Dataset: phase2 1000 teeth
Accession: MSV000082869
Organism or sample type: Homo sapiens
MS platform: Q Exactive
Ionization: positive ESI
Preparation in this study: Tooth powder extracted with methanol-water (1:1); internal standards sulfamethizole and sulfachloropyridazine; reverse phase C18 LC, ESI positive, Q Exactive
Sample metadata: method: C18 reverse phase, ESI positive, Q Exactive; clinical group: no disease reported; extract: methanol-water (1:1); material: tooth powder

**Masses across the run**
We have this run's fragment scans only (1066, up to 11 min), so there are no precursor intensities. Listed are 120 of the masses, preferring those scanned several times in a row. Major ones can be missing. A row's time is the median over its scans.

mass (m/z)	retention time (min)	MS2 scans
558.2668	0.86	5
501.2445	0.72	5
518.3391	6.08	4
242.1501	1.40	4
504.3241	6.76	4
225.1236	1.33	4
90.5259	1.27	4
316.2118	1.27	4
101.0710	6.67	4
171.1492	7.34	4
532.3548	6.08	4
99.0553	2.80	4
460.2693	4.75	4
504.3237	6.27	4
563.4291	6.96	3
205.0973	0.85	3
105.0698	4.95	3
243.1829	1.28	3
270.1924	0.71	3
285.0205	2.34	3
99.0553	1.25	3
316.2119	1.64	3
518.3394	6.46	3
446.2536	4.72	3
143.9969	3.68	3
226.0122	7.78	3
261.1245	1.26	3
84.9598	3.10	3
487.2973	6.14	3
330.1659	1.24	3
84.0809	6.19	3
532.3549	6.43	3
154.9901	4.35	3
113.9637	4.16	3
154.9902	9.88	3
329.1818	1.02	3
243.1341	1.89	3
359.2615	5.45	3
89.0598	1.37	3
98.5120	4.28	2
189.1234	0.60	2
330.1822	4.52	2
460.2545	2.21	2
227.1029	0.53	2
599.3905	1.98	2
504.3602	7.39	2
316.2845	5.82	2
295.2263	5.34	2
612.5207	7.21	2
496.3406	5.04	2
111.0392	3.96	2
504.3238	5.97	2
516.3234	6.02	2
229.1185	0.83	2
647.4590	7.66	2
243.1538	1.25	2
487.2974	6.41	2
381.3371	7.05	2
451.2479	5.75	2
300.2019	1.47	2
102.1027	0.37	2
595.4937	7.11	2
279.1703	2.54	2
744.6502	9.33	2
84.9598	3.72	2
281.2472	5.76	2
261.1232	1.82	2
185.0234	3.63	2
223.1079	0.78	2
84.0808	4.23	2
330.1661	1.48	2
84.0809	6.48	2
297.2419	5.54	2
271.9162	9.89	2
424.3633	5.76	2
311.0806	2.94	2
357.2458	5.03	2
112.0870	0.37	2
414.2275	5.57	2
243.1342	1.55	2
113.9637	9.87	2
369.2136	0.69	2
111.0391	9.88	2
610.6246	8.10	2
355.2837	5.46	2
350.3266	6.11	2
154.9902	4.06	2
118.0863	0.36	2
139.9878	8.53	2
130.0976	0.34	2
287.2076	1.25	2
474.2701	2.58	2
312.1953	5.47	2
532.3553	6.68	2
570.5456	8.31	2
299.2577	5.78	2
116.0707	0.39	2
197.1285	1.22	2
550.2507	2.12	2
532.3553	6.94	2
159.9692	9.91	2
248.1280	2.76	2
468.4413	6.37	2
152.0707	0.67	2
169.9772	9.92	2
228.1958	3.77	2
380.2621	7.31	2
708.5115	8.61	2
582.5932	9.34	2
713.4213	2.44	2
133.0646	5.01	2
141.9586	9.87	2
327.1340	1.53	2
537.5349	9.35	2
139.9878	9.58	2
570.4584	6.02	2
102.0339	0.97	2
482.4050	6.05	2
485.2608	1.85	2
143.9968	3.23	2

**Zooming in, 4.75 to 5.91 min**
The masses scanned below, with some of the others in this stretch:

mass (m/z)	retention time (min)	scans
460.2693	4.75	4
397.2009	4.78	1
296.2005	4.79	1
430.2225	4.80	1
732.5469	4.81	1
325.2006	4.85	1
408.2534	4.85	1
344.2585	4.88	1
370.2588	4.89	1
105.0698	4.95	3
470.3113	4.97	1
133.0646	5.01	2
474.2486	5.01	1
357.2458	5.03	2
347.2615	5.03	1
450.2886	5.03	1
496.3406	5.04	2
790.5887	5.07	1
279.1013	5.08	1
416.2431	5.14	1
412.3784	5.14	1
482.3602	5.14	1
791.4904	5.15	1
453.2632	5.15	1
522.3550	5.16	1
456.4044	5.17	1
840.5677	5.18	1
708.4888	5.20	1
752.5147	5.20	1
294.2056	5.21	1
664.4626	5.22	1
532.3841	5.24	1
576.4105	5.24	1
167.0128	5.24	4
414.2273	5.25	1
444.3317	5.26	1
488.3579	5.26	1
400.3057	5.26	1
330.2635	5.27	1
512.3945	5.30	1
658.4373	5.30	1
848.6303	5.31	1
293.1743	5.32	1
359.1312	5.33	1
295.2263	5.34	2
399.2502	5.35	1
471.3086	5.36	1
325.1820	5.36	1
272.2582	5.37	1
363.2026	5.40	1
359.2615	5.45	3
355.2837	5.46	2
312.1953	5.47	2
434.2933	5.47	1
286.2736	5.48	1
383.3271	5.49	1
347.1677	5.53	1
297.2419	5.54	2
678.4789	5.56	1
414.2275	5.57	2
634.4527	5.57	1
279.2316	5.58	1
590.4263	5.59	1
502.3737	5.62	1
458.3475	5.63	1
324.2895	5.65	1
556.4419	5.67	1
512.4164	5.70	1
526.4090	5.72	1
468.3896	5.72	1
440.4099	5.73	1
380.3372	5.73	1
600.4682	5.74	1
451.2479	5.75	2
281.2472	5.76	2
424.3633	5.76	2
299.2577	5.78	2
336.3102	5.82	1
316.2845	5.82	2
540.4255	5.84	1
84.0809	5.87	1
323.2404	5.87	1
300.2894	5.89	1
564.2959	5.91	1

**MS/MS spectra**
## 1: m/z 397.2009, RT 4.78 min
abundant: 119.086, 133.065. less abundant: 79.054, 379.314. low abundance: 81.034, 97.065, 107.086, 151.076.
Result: Composition C24H29O5+; not identified further. A better scan would help confirm this. Estimated probability 0.93.
Annotated peaks: m/z 151.076 C9H11O2+ | m/z 133.065 C9H9O+ | m/z 119.086 C9H11+ | m/z 107.086 C8H11+ | m/z 97.065 C6H9O+ | m/z 81.034 C5H5O+ | m/z 79.054 C6H7+
Candidates for C24H30O6 [M+H-H2O]+, with the chance of each: Dimethyldibenzylidene sorbitol, Cc1ccc(C2OC3COC(c4ccc(C)c(C)c4)OC3C(C(O)CO)O2)cc1C (0.17) | Cc1ccc(C)c(C2OC3COC(c4cc(C)ccc4C)OC3C(C(O)CO)O2)c1 (0.06) | something else (0.77)

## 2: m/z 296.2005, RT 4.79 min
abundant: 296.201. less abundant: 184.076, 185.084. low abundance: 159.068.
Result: Composition C20H26NO+; not identified further. Estimated probability 0.90. Likely class: Quinolines and derivatives. A better scan would help confirm this.
Annotated peaks: m/z 296.201 C20H26NO+ (precursor) | m/z 185.084 C12H11NO+• | m/z 184.076 C12H10NO+

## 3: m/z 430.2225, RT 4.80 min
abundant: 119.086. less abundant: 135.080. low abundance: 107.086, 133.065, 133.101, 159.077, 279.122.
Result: Likely formula C24H28O6 ([M+NH4]+, ion C24H32NO6+). Estimated probability 0.82.
Annotated peaks: m/z 279.122 C15H19O5+ | m/z 135.080 C9H11O+ | m/z 133.101 C10H13+ | m/z 133.065 C9H9O+ | m/z 119.086 C9H11+ | m/z 107.086 C8H11+

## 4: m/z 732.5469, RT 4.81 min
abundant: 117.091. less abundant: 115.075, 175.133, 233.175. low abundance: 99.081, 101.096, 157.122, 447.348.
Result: Likely PPG (12), CC(O)COC(C)COC(C)COC(C)COC(C)COC(C)COC(C)COC(C)COC(C)COC(C)COC(C)COC(C)CO (C36H74O13, [M+NH4]+). Estimated probability 0.89. Likely class: Organooxygen compounds.
Annotated peaks: m/z 233.175 C12H25O4+ | m/z 175.133 C9H19O3+ | m/z 157.122 C9H17O2+ | m/z 117.091 C6H13O2+ | m/z 115.075 C6H11O2+ | m/z 101.096 C6H13O+ | m/z 99.081 C6H11O+
Candidates for C36H74O13 [M+NH4]+, with the chance of each: PPG (12), CC(O)COC(C)COC(C)COC(C)COC(C)COC(C)COC(C)COC(C)COC(C)COC(C)COC(C)COC(C)CO (0.89) | something else (0.11)

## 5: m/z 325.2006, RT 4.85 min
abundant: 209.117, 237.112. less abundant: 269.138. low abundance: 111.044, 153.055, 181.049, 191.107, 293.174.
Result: Likely formula C18H28O5 ([M+H]+, ion C18H29O5+). Estimated probability 0.84.
Annotated peaks: m/z 293.174 C17H25O4+ | m/z 269.138 C14H21O5+ | m/z 237.112 C13H17O4+ | m/z 209.117 C12H17O3+ | m/z 191.107 C12H15O2+ | m/z 181.049 C9H9O4+ | m/z 153.055 C8H9O3+ | m/z 111.044 C6H7O2+

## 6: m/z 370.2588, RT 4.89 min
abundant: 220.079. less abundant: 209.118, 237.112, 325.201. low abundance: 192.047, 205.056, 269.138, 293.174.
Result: Composition C20H36NO5+; not identified further. A better scan would help confirm this. Some main peaks are unassigned, so the spectrum may be mixed.

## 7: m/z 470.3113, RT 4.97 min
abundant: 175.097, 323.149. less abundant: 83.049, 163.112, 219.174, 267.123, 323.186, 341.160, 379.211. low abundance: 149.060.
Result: Likely formula C25H40O7 ([M+NH4]+, ion C25H44NO7+). Estimated probability 0.84.
Annotated peaks: m/z 341.160 C17H25O7+ | m/z 323.186 C18H27O5+ | m/z 267.123 C14H19O5+ | m/z 219.174 C15H23O+ | m/z 175.097 C8H15O4+ | m/z 163.112 C11H15O+ | m/z 149.060 C9H9O2+ | m/z 83.049 C5H7O+
Candidates for C25H40O7 [M+NH4]+, with the chance of each: CCC(=O)OCC(CO)(CO)COC(=O)CCc1cc(C(C)(C)C)c(O)c(C(C)(C)C)c1 (in silico) (0.20) | something else (0.80)

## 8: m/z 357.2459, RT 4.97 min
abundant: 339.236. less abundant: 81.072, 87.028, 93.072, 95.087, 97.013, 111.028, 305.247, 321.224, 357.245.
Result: Best ion formula, uncertain: C20H37O3S+. A better scan would help confirm this. Estimated probability 0.76.
Annotated peaks: m/z 357.245 C20H37O3S+ (precursor) | m/z 339.236 C20H35O2S+ | m/z 321.224 C20H33OS+ | m/z 305.247 C20H33O2+

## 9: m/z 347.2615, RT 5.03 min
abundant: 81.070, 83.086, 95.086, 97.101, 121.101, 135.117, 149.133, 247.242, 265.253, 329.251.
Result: Ranked ion formulas (unconfirmed): C19H39O3S+ 0.70. Top candidate: [M+H]+ of C19H38O3S. Assuming C19H39O3S+: peaks explained: 329.251 C19H37O2S+, 265.253 C18H33O+, 247.242 C18H31+, 149.133 C11H17+, 135.117 C10H15+, 121.101 C9H13+, 97.101 C7H13+, 95.086 C7H11+, 83.086 C6H11+, 81.070 C6H9+. Mass differences fit H2O to 329.251.

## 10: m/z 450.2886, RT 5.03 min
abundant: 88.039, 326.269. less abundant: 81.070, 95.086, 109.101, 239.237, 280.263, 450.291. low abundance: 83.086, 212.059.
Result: Likely formula C22H43NO6S ([M+H]+, ion C22H44NO6S+). Estimated probability 0.71.
Annotated peaks: m/z 450.291 C22H44NO6S+ (precursor) | m/z 326.269 C19H36NO3+ | m/z 280.263 C18H34NO+ | m/z 239.237 C16H31O+ | m/z 212.059 C6H14NO5S+ | m/z 109.101 C8H13+ | m/z 95.086 C7H11+ | m/z 88.039 C3H6NO2+ | m/z 83.086 C6H11+ | m/z 81.070 C6H9+

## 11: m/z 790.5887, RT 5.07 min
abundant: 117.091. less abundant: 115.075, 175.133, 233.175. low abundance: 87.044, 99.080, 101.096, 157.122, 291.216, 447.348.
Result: Likely CC(O)COC(C)COC(C)COC(C)COC(C)COC(C)COC(C)COC(C)COC(C)COC(C)COC(C)COC(C)COC(C)CO (C39H80O14, [M+NH4]+). Estimated probability 0.76.
Annotated peaks: m/z 291.216 C15H31O5+ | m/z 233.175 C12H25O4+ | m/z 175.133 C9H19O3+ | m/z 157.122 C9H17O2+ | m/z 117.091 C6H13O2+ | m/z 115.075 C6H11O2+ | m/z 101.096 C6H13O+ | m/z 99.080 C6H11O+ | m/z 87.044 C4H7O2+
Candidates for C39H80O14 [M+NH4]+, with the chance of each: CC(O)COC(C)COC(C)COC(C)COC(C)COC(C)COC(C)COC(C)COC(C)COC(C)COC(C)COC(C)COC(C)CO (0.76) | something else (0.24)

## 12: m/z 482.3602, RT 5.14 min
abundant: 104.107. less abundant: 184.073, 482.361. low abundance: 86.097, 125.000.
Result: Probably LPC O-16:0, C24H52NO6P, as [M+H]+. Estimated probability 0.84.
Annotated peaks: m/z 482.361 C24H53NO6P+ (precursor) | m/z 184.073 C5H15NO4P+ | m/z 125.000 C2H6O4P+ | m/z 104.107 C5H14NO+ | m/z 86.097 C5H12N+

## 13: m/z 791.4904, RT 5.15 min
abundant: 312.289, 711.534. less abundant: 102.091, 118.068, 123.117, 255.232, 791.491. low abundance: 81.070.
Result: Mass differences fit SO3 to 711.534. By mass alone: 123.117 C9H15+, 102.091 C5H12NO+.

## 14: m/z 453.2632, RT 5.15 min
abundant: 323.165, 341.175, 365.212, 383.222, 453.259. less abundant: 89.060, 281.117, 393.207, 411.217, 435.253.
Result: Mass differences fit H2O to 435.253, C3H6 to 411.217. By mass alone: 89.060 C4H9O2+. Commonly read as 89.060 (polyethylene glycol unit), though other structures fit.

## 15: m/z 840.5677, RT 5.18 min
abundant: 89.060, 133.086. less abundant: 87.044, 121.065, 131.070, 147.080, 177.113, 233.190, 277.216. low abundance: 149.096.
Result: Likely formula C42H78O15 ([M+NH4]+, ion C42H82NO15+). Estimated probability 0.73.
Annotated peaks: m/z 277.216 C18H29O2+ | m/z 233.190 C16H25O+ | m/z 177.113 C8H17O4+ | m/z 149.096 C10H13O+ | m/z 147.080 C10H11O+ | m/z 133.086 C6H13O3+ | m/z 131.070 C6H11O3+ | m/z 121.065 C8H9O+ | m/z 89.060 C4H9O2+ | m/z 87.044 C4H7O2+

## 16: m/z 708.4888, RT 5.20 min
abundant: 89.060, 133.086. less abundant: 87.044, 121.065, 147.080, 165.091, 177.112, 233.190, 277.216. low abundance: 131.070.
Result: Tentatively Octoxynol-11, CC(C)(C)CC(C)(C)c1ccc(OCCOCCOCCOCCOCCOCCOCCOCCOCCOCCOCCO)cc1 (C36H66O12, [M+NH4]+). Estimated probability 0.58.
Annotated peaks: m/z 277.216 C18H29O2+ | m/z 233.190 C16H25O+ | m/z 177.112 C8H17O4+ | m/z 165.091 C10H13O2+ | m/z 147.080 C10H11O+ | m/z 133.086 C6H13O3+ | m/z 131.070 C6H11O3+ | m/z 121.065 C8H9O+ | m/z 89.060 C4H9O2+ | m/z 87.044 C4H7O2+
Candidates for C36H66O12 [M+NH4]+, with the chance of each: Octoxynol-11, CC(C)(C)CC(C)(C)c1ccc(OCCOCCOCCOCCOCCOCCOCCOCCOCCOCCOCCO)cc1 (0.58) | CCCCCCCCc1ccc(OCCOCCOCCOCCOCCOCCOCCOCCOCCOCCOCCO)cc1 (0.08) | something else (0.34)

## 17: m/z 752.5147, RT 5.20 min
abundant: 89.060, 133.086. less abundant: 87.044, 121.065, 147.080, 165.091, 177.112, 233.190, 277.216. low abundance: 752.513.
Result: Tentatively CC(C)(C)CC(C)(C)c1ccc(OCCOCCOCCOCCOCCOCCOCCOCCOCCOCCOCCOCCO)cc1 (C38H70O13, [M+NH4]+). Estimated probability 0.59. Likely class: Benzene and substituted derivatives.
Annotated peaks: m/z 752.513 C38H74NO13+ (precursor) | m/z 277.216 C18H29O2+ | m/z 233.190 C16H25O+ | m/z 177.112 C8H17O4+ | m/z 165.091 C10H13O2+ | m/z 147.080 C10H11O+ | m/z 133.086 C6H13O3+ | m/z 121.065 C8H9O+ | m/z 89.060 C4H9O2+ | m/z 87.044 C4H7O2+
Candidates for C38H70O13 [M+NH4]+, with the chance of each: CC(C)(C)CC(C)(C)c1ccc(OCCOCCOCCOCCOCCOCCOCCOCCOCCOCCOCCOCCO)cc1 (0.59) | CCCCCCCCc1ccc(OCCOCCOCCOCCOCCOCCOCCOCCOCCOCCOCCOCCO)cc1 (0.08) | something else (0.33)

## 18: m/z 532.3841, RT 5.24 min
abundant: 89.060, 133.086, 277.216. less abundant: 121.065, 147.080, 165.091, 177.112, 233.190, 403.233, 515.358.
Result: Likely CC(C)(C)CC(C)(C)c1ccc(OCCOCCOCCOCCOCCOCCOCCO)cc1 (C28H50O8, [M+NH4]+). Estimated probability 0.74. Likely class: Benzene and substituted derivatives.
Annotated peaks: m/z 515.358 C28H51O8+ | m/z 403.233 C20H35O8+ from *c1ccc(OCCOCCOCCOCCOCCOCCOCCO)cc1 | m/z 277.216 C18H29O2+ from *CCOCCOc1ccc(C(C)(C)CC(C)(C)C)cc1 | m/z 233.190 C16H25O+ from *CCOc1ccc(C(C)(C)CC(C)(C)C)cc1 | m/z 165.091 C10H13O2+ | m/z 147.080 C10H11O+ | m/z 121.065 C8H9O+
Candidates for C28H50O8 [M+NH4]+, with the chance of each: CC(C)(C)CC(C)(C)c1ccc(OCCOCCOCCOCCOCCOCCOCCO)cc1 (0.74) | something else (0.26)

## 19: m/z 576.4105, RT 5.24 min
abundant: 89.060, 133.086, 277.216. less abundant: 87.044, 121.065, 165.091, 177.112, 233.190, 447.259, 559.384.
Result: Tentatively Anapoe-X-114, CC(C)(C)CC(C)(C)c1ccc(OCCOCCOCCOCCOCCOCCOCCOCCO)cc1 (C30H54O9, [M+NH4]+). Estimated probability 0.53.
Annotated peaks: m/z 559.384 C30H55O9+ | m/z 447.259 C22H39O9+ | m/z 277.216 C18H29O2+ | m/z 233.190 C16H25O+ | m/z 177.112 C8H17O4+ | m/z 165.091 C10H13O2+ | m/z 133.086 C6H13O3+ | m/z 121.065 C8H9O+ | m/z 89.060 C4H9O2+ | m/z 87.044 C4H7O2+
Candidates for C30H54O9 [M+NH4]+, with the chance of each: Anapoe-X-114, CC(C)(C)CC(C)(C)c1ccc(OCCOCCOCCOCCOCCOCCOCCOCCO)cc1 (0.53) | CCCCCCCCc1ccc(OCCOCCOCCOCCOCCOCCOCCOCCO)cc1 (0.11) | something else (0.36)

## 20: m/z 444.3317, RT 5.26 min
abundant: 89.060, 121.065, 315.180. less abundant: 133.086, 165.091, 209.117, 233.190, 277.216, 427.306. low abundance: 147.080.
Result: Likely CC(C)(C)CC(C)(C)c1ccc(OCCOCCOCCOCCOCCO)cc1 (C24H42O6, [M+NH4]+). Estimated probability 0.77.
Annotated peaks: m/z 427.306 C24H43O6+ | m/z 315.180 C16H27O6+ from *c1ccc(OCCOCCOCCOCCOCCO)cc1 | m/z 233.190 C16H25O+ from *CCOc1ccc(C(C)(C)CC(C)(C)C)cc1 | m/z 209.117 C12H17O3+ | m/z 165.091 C10H13O2+ | m/z 147.080 C10H11O+ | m/z 121.065 C8H9O+
Candidates for C24H42O6 [M+NH4]+, with the chance of each: CC(C)(C)CC(C)(C)c1ccc(OCCOCCOCCOCCOCCO)cc1 (0.77) | something else (0.23)

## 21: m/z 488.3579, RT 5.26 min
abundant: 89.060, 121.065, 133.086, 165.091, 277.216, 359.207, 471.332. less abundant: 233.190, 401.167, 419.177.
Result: Likely CC(C)(C)CC(C)(C)c1ccc(OCCOCCOCCOCCOCCOCCO)cc1 (C26H46O7, [M+NH4]+). Estimated probability 0.77. Likely class: Benzene and substituted derivatives.
Annotated peaks: m/z 471.332 C26H47O7+ | m/z 359.207 C18H31O7+ from *c1ccc(OCCOCCOCCOCCOCCOCCO)cc1 | m/z 233.190 C16H25O+ from *CCOc1ccc(C(C)(C)CC(C)(C)C)cc1 | m/z 165.091 C10H13O2+ | m/z 121.065 C8H9O+
Candidates for C26H46O7 [M+NH4]+, with the chance of each: CC(C)(C)CC(C)(C)c1ccc(OCCOCCOCCOCCOCCOCCO)cc1 (0.77) | something else (0.23)

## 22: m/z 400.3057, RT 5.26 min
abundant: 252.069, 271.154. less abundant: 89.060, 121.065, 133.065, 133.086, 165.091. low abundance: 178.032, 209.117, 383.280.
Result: Composition C22H42NO5+; not identified further. Estimated probability 1.00. Likely class: Benzene and substituted derivatives.
Annotated peaks: m/z 383.280 C22H39O5+ | m/z 271.154 C14H23O5+ | m/z 209.117 C12H17O3+ | m/z 165.091 C10H13O2+ | m/z 133.065 C9H9O+ | m/z 121.065 C8H9O+

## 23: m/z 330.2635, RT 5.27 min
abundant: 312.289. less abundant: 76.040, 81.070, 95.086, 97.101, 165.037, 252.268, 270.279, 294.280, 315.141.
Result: Composition C18H36NO4+; not identified further. Estimated probability 1.00.
Annotated peaks: m/z 252.268 C17H34N+ | m/z 97.101 C7H13+ | m/z 95.086 C7H11+ | m/z 81.070 C6H9+ | m/z 76.040 C2H6NO2+

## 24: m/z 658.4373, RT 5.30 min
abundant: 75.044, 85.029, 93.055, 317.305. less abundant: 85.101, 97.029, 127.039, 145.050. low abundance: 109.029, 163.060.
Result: Best ion formula, uncertain: C31H64NO13+.
Annotated peaks: m/z 317.305 C19H41O3+ | m/z 163.060 C6H11O5+ | m/z 145.050 C6H9O4+ | m/z 127.039 C6H7O3+ | m/z 109.029 C6H5O2+ | m/z 97.029 C5H5O2+ | m/z 93.055 C3H9O3+ | m/z 85.101 C6H13+ | m/z 85.029 C4H5O2+ | m/z 75.044 C3H7O2+

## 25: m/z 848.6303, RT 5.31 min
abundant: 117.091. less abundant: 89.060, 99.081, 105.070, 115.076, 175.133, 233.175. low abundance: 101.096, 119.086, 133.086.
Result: Likely CC(O)COC(C)COC(C)COC(C)COC(C)COC(C)COC(C)COC(C)COC(C)COC(C)COC(C)COC(C)COC(C)COC(C)CO (C42H86O15, [M+NH4]+). Estimated probability 0.77. Likely class: Organooxygen compounds.
Annotated peaks: m/z 233.175 C12H25O4+ | m/z 175.133 C9H19O3+ | m/z 133.086 C6H13O3+ | m/z 119.086 C9H11+ | m/z 117.091 C6H13O2+ | m/z 115.076 C6H11O2+ | m/z 105.070 C8H9+ | m/z 101.096 C6H13O+ | m/z 99.081 C6H11O+ | m/z 89.060 C4H9O2+ from *COC(C)CO
Candidates for C42H86O15 [M+NH4]+, with the chance of each: CC(O)COC(C)COC(C)COC(C)COC(C)COC(C)COC(C)COC(C)COC(C)COC(C)COC(C)COC(C)COC(C)COC(C)CO (0.77) | something else (0.23)

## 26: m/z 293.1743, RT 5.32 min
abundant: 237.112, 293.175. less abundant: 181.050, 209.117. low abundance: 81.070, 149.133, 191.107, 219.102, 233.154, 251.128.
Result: Likely formula C17H24O4 ([M+H]+, ion C17H25O4+). Estimated probability 0.78.
Annotated peaks: m/z 293.175 C17H25O4+ (precursor) | m/z 251.128 C14H19O4+ | m/z 237.112 C13H17O4+ | m/z 233.154 C15H21O2+ | m/z 219.102 C13H15O3+ | m/z 209.117 C12H17O3+ | m/z 191.107 C12H15O2+ | m/z 181.050 C9H9O4+ | m/z 149.133 C11H17+ | m/z 81.070 C6H9+

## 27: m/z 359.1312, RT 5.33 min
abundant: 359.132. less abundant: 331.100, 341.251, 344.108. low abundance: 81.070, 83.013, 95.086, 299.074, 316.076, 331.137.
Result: Mass differences fit CO to 331.137, C2H4 to 331.100. By mass alone: 95.086 C7H11+, 83.013 C4H3O2+, 81.070 C6H9+.

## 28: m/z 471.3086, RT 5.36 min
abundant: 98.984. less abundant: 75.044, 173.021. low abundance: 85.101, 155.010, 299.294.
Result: Tentatively the lipid LPG O-16:0 (C22H47O8P, [M+H]+). Estimated probability 0.68.
Annotated peaks: m/z 299.294 C19H39O2+ | m/z 173.021 C3H10O6P+ | m/z 155.010 C3H8O5P+ | m/z 98.984 H4O4P+ | m/z 85.101 C6H13+ | m/z 75.044 C3H7O2+

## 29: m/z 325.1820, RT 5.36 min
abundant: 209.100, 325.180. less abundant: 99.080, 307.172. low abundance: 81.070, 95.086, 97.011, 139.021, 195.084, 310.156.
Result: Ranked ion formulas (unconfirmed): C18H29O3S+ 0.81. Assuming C18H29O3S+: fragments: 307.172 C18H27O2S+, 209.100 C12H17OS+, 195.084 C11H15OS+, 139.021 C7H7OS+, 99.080 C6H11O+, 97.011 C5H5S+, 95.086 C7H11+, 81.070 C6H9+. Mass differences fit H2O to 307.172.

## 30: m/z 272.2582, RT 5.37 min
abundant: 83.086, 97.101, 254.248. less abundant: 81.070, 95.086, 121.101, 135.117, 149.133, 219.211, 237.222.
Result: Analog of 16-hydroxypalmitic acid (O=C(O)CCCCCCCCCCCCCCCO); mass difference -0.9840, +HN -O. Formula C16H33NO2, [M+H]+. Reads as O replaced by NH (such as acid to amide). The scaffold is a hypothesis.
Annotated peaks: m/z 254.248 C16H32NO+ | m/z 237.222 C16H29O+ | m/z 219.211 C16H27+ | m/z 149.133 C11H17+ | m/z 135.117 C10H15+ | m/z 121.101 C9H13+ | m/z 97.101 C7H13+ | m/z 95.086 C7H11+ | m/z 83.086 C6H11+ | m/z 81.070 C6H9+

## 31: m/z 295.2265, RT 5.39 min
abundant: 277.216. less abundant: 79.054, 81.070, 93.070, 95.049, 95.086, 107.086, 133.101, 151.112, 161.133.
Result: Tentatively the lipid FA 18:3;O (C18H30O3, [M+H]+). Estimated probability 0.55.
Annotated peaks: m/z 277.216 C18H29O2+ | m/z 161.133 C12H17+ | m/z 151.112 C10H15O+ | m/z 133.101 C10H13+ | m/z 107.086 C8H11+ | m/z 95.086 C7H11+ | m/z 95.049 C6H7O+ | m/z 93.070 C7H9+ | m/z 81.070 C6H9+ | m/z 79.054 C6H7+

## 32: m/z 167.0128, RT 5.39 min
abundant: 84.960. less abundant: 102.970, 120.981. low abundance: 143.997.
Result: Likely inorganic or metal-containing ion. Estimated probability 0.80.

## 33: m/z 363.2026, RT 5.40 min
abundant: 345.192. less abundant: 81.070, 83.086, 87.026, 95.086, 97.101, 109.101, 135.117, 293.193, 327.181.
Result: Ranked ion formulas (unconfirmed): C18H27N4O4+ 0.54; C17H31O8+ 0.42. Top candidate: [M+H]+ of C18H26N4O4. Assuming C18H27N4O4+: peaks explained: 345.192 C18H25N4O3+, 327.181 C18H23N4O2+, 135.117 C10H15+, 109.101 C8H13+, 97.101 C7H13+, 95.086 C7H11+, 83.086 C6H11+, 81.070 C6H9+. Mass differences fit H2O to 345.192, 2 H2O to 327.181.

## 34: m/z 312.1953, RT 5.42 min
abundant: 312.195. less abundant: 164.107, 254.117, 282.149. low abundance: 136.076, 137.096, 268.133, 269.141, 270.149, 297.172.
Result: Tentatively CC1=CC(=O)C(C(C)C)=CC1=Nc1cc(C(C)C)c(O)cc1C or a related isomer (C20H25NO2, [M+H]+). Estimated probability 0.50.
Annotated peaks: m/z 312.195 C20H26NO2+ (precursor) | m/z 297.172 C19H23NO2+• | m/z 282.149 C18H20NO2+ | m/z 270.149 C17H20NO2+ | m/z 269.141 C17H19NO2+• | m/z 268.133 C17H18NO2+ | m/z 254.117 C16H16NO2+ | m/z 164.107 C10H14NO+ | m/z 137.096 C9H13O+ | m/z 136.076 C8H10NO+
Candidates for C20H25NO2 [M+H]+, with the chance of each: CC1=CC(=O)C(C(C)C)=CC1=Nc1cc(C(C)C)c(O)cc1C (0.41) | something else (0.59)

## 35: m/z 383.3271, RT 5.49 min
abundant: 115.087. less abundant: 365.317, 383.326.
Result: Likely formula C22H42N2O3 ([M+H]+, ion C22H43N2O3+). Estimated probability 0.94. Likely class: Carboxylic acids and derivatives.
Annotated peaks: m/z 383.326 C22H43N2O3+ (precursor) | m/z 365.317 C22H41N2O2+ | m/z 115.087 C5H11N2O+
Candidates for C22H42N2O3 [M+H]+, with the chance of each: CCCCCCCCCCCCCCC(O)CC(=O)NC1CCCNC1=O (in silico) (0.22) | something else (0.78)

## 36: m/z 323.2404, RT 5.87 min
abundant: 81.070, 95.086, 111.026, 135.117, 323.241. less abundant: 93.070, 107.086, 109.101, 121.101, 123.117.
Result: Best formula C20H34OS as [M+H]+; not identified further.
Annotated peaks: m/z 323.241 C20H35OS+ (precursor) | m/z 135.117 C10H15+ | m/z 123.117 C9H15+ | m/z 121.101 C9H13+ | m/z 111.026 C6H7S+ | m/z 109.101 C8H13+ | m/z 107.086 C8H11+ | m/z 95.086 C7H11+ | m/z 93.070 C7H9+ | m/z 81.070 C6H9+

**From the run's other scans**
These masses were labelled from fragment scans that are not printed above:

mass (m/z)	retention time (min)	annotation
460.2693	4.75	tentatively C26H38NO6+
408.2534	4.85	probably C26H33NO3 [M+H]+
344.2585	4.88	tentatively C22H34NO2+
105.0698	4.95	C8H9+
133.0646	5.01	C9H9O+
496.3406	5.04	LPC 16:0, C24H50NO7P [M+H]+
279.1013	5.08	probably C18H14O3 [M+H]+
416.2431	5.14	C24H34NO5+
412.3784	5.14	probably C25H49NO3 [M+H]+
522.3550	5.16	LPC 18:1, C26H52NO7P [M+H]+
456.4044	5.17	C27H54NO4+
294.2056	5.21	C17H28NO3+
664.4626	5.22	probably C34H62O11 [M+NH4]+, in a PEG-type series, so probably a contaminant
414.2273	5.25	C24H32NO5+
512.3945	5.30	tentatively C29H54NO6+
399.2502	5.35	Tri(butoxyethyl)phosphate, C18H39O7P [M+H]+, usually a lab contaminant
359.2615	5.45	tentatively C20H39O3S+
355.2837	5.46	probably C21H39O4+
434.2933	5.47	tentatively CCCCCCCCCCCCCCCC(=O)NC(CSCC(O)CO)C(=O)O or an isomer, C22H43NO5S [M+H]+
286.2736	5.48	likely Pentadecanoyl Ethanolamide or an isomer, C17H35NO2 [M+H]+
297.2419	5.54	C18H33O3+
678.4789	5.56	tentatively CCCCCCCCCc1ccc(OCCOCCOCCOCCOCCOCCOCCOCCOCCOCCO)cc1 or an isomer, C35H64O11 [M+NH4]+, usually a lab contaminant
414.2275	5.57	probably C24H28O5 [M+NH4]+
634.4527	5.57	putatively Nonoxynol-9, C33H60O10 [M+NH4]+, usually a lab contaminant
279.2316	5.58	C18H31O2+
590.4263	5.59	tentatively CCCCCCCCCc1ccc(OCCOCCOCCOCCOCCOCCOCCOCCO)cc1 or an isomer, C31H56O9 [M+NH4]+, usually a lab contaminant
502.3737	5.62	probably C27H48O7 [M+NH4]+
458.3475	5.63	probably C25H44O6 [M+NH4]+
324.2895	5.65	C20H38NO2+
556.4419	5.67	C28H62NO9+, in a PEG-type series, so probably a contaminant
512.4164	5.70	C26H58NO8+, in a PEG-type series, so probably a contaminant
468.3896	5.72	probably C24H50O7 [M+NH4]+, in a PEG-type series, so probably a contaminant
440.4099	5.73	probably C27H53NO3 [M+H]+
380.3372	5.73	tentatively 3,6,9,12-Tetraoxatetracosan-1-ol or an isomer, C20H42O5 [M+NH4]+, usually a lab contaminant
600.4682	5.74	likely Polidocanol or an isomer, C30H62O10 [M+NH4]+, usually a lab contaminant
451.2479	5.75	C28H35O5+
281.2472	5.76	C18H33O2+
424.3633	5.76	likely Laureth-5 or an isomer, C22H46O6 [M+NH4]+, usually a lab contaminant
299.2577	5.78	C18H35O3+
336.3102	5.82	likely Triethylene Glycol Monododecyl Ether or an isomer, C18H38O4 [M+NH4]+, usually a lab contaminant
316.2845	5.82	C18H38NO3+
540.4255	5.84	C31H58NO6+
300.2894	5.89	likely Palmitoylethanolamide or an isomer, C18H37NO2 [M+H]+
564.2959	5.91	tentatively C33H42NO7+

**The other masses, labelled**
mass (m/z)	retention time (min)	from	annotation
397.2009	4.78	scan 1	probably C24H29O5+
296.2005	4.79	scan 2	probably C20H26NO+
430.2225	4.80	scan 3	probably C24H28O6 [M+NH4]+
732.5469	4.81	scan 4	likely PPG (12), C36H74O13 [M+NH4]+, usually a lab contaminant
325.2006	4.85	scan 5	probably C18H28O5 [M+H]+
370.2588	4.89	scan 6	probably C20H36NO5+ (the spectrum may be mixed)
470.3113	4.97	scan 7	probably C25H40O7 [M+NH4]+
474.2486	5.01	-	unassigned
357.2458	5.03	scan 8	tentatively C20H37O3S+
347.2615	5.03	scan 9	unassigned
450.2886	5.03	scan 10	probably C22H43NO6S [M+H]+
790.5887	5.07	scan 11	likely CC(O)COC(C)COC(C)COC(C)COC(C)COC(C)COC(C)COC(C)COC(C)COC(C)COC(C)COC(C)COC(C)CO, C39H80O14 [M+NH4]+, usually a lab contaminant
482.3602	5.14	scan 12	likely LPC O-16:0, C24H52NO6P [M+H]+
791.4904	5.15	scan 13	unassigned
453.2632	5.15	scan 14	unassigned
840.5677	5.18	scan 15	probably C42H78O15 [M+NH4]+, in a PEG-type series, so probably a contaminant
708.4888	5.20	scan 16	tentatively Octoxynol-11, C36H66O12 [M+NH4]+, usually a lab contaminant
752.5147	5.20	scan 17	tentatively CC(C)(C)CC(C)(C)c1ccc(OCCOCCOCCOCCOCCOCCOCCOCCOCCOCCOCCOCCO)cc1, C38H70O13 [M+NH4]+, usually a lab contaminant
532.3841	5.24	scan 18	likely CC(C)(C)CC(C)(C)c1ccc(OCCOCCOCCOCCOCCOCCOCCO)cc1, C28H50O8 [M+NH4]+, usually a lab contaminant
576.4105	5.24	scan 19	tentatively Anapoe-X-114, C30H54O9 [M+NH4]+, usually a lab contaminant
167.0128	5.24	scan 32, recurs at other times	probably an inorganic or metal-containing ion (perhaps background, or a peak's tail)
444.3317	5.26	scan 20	likely CC(C)(C)CC(C)(C)c1ccc(OCCOCCOCCOCCOCCO)cc1, C24H42O6 [M+NH4]+, usually a lab contaminant
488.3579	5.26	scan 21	likely CC(C)(C)CC(C)(C)c1ccc(OCCOCCOCCOCCOCCOCCO)cc1, C26H46O7 [M+NH4]+, usually a lab contaminant
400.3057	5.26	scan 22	C22H42NO5+, in a PEG-type series, so probably a contaminant
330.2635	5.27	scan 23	C18H36NO4+
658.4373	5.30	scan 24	tentatively C31H64NO13+
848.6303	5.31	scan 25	likely CC(O)COC(C)COC(C)COC(C)COC(C)COC(C)COC(C)COC(C)COC(C)COC(C)COC(C)COC(C)COC(C)COC(C)CO, C42H86O15 [M+NH4]+, usually a lab contaminant
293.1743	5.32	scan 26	probably C17H24O4 [M+H]+
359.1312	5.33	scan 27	unassigned
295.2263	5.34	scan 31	tentatively FA 18:3;O, C18H30O3 [M+H]+
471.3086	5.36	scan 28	tentatively LPG O-16:0, C22H47O8P [M+H]+
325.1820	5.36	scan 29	unassigned
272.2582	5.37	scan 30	probably C16H33NO2 [M+H]+
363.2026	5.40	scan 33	unassigned
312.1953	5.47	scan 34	tentatively CC1=CC(=O)C(C(C)C)=CC1=Nc1cc(C(C)C)c(O)cc1C or an isomer, C20H25NO2 [M+H]+
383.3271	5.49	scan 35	probably C22H42N2O3 [M+H]+
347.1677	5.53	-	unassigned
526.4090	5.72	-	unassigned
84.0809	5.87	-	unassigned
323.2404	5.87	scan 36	probably C20H34OS [M+H]+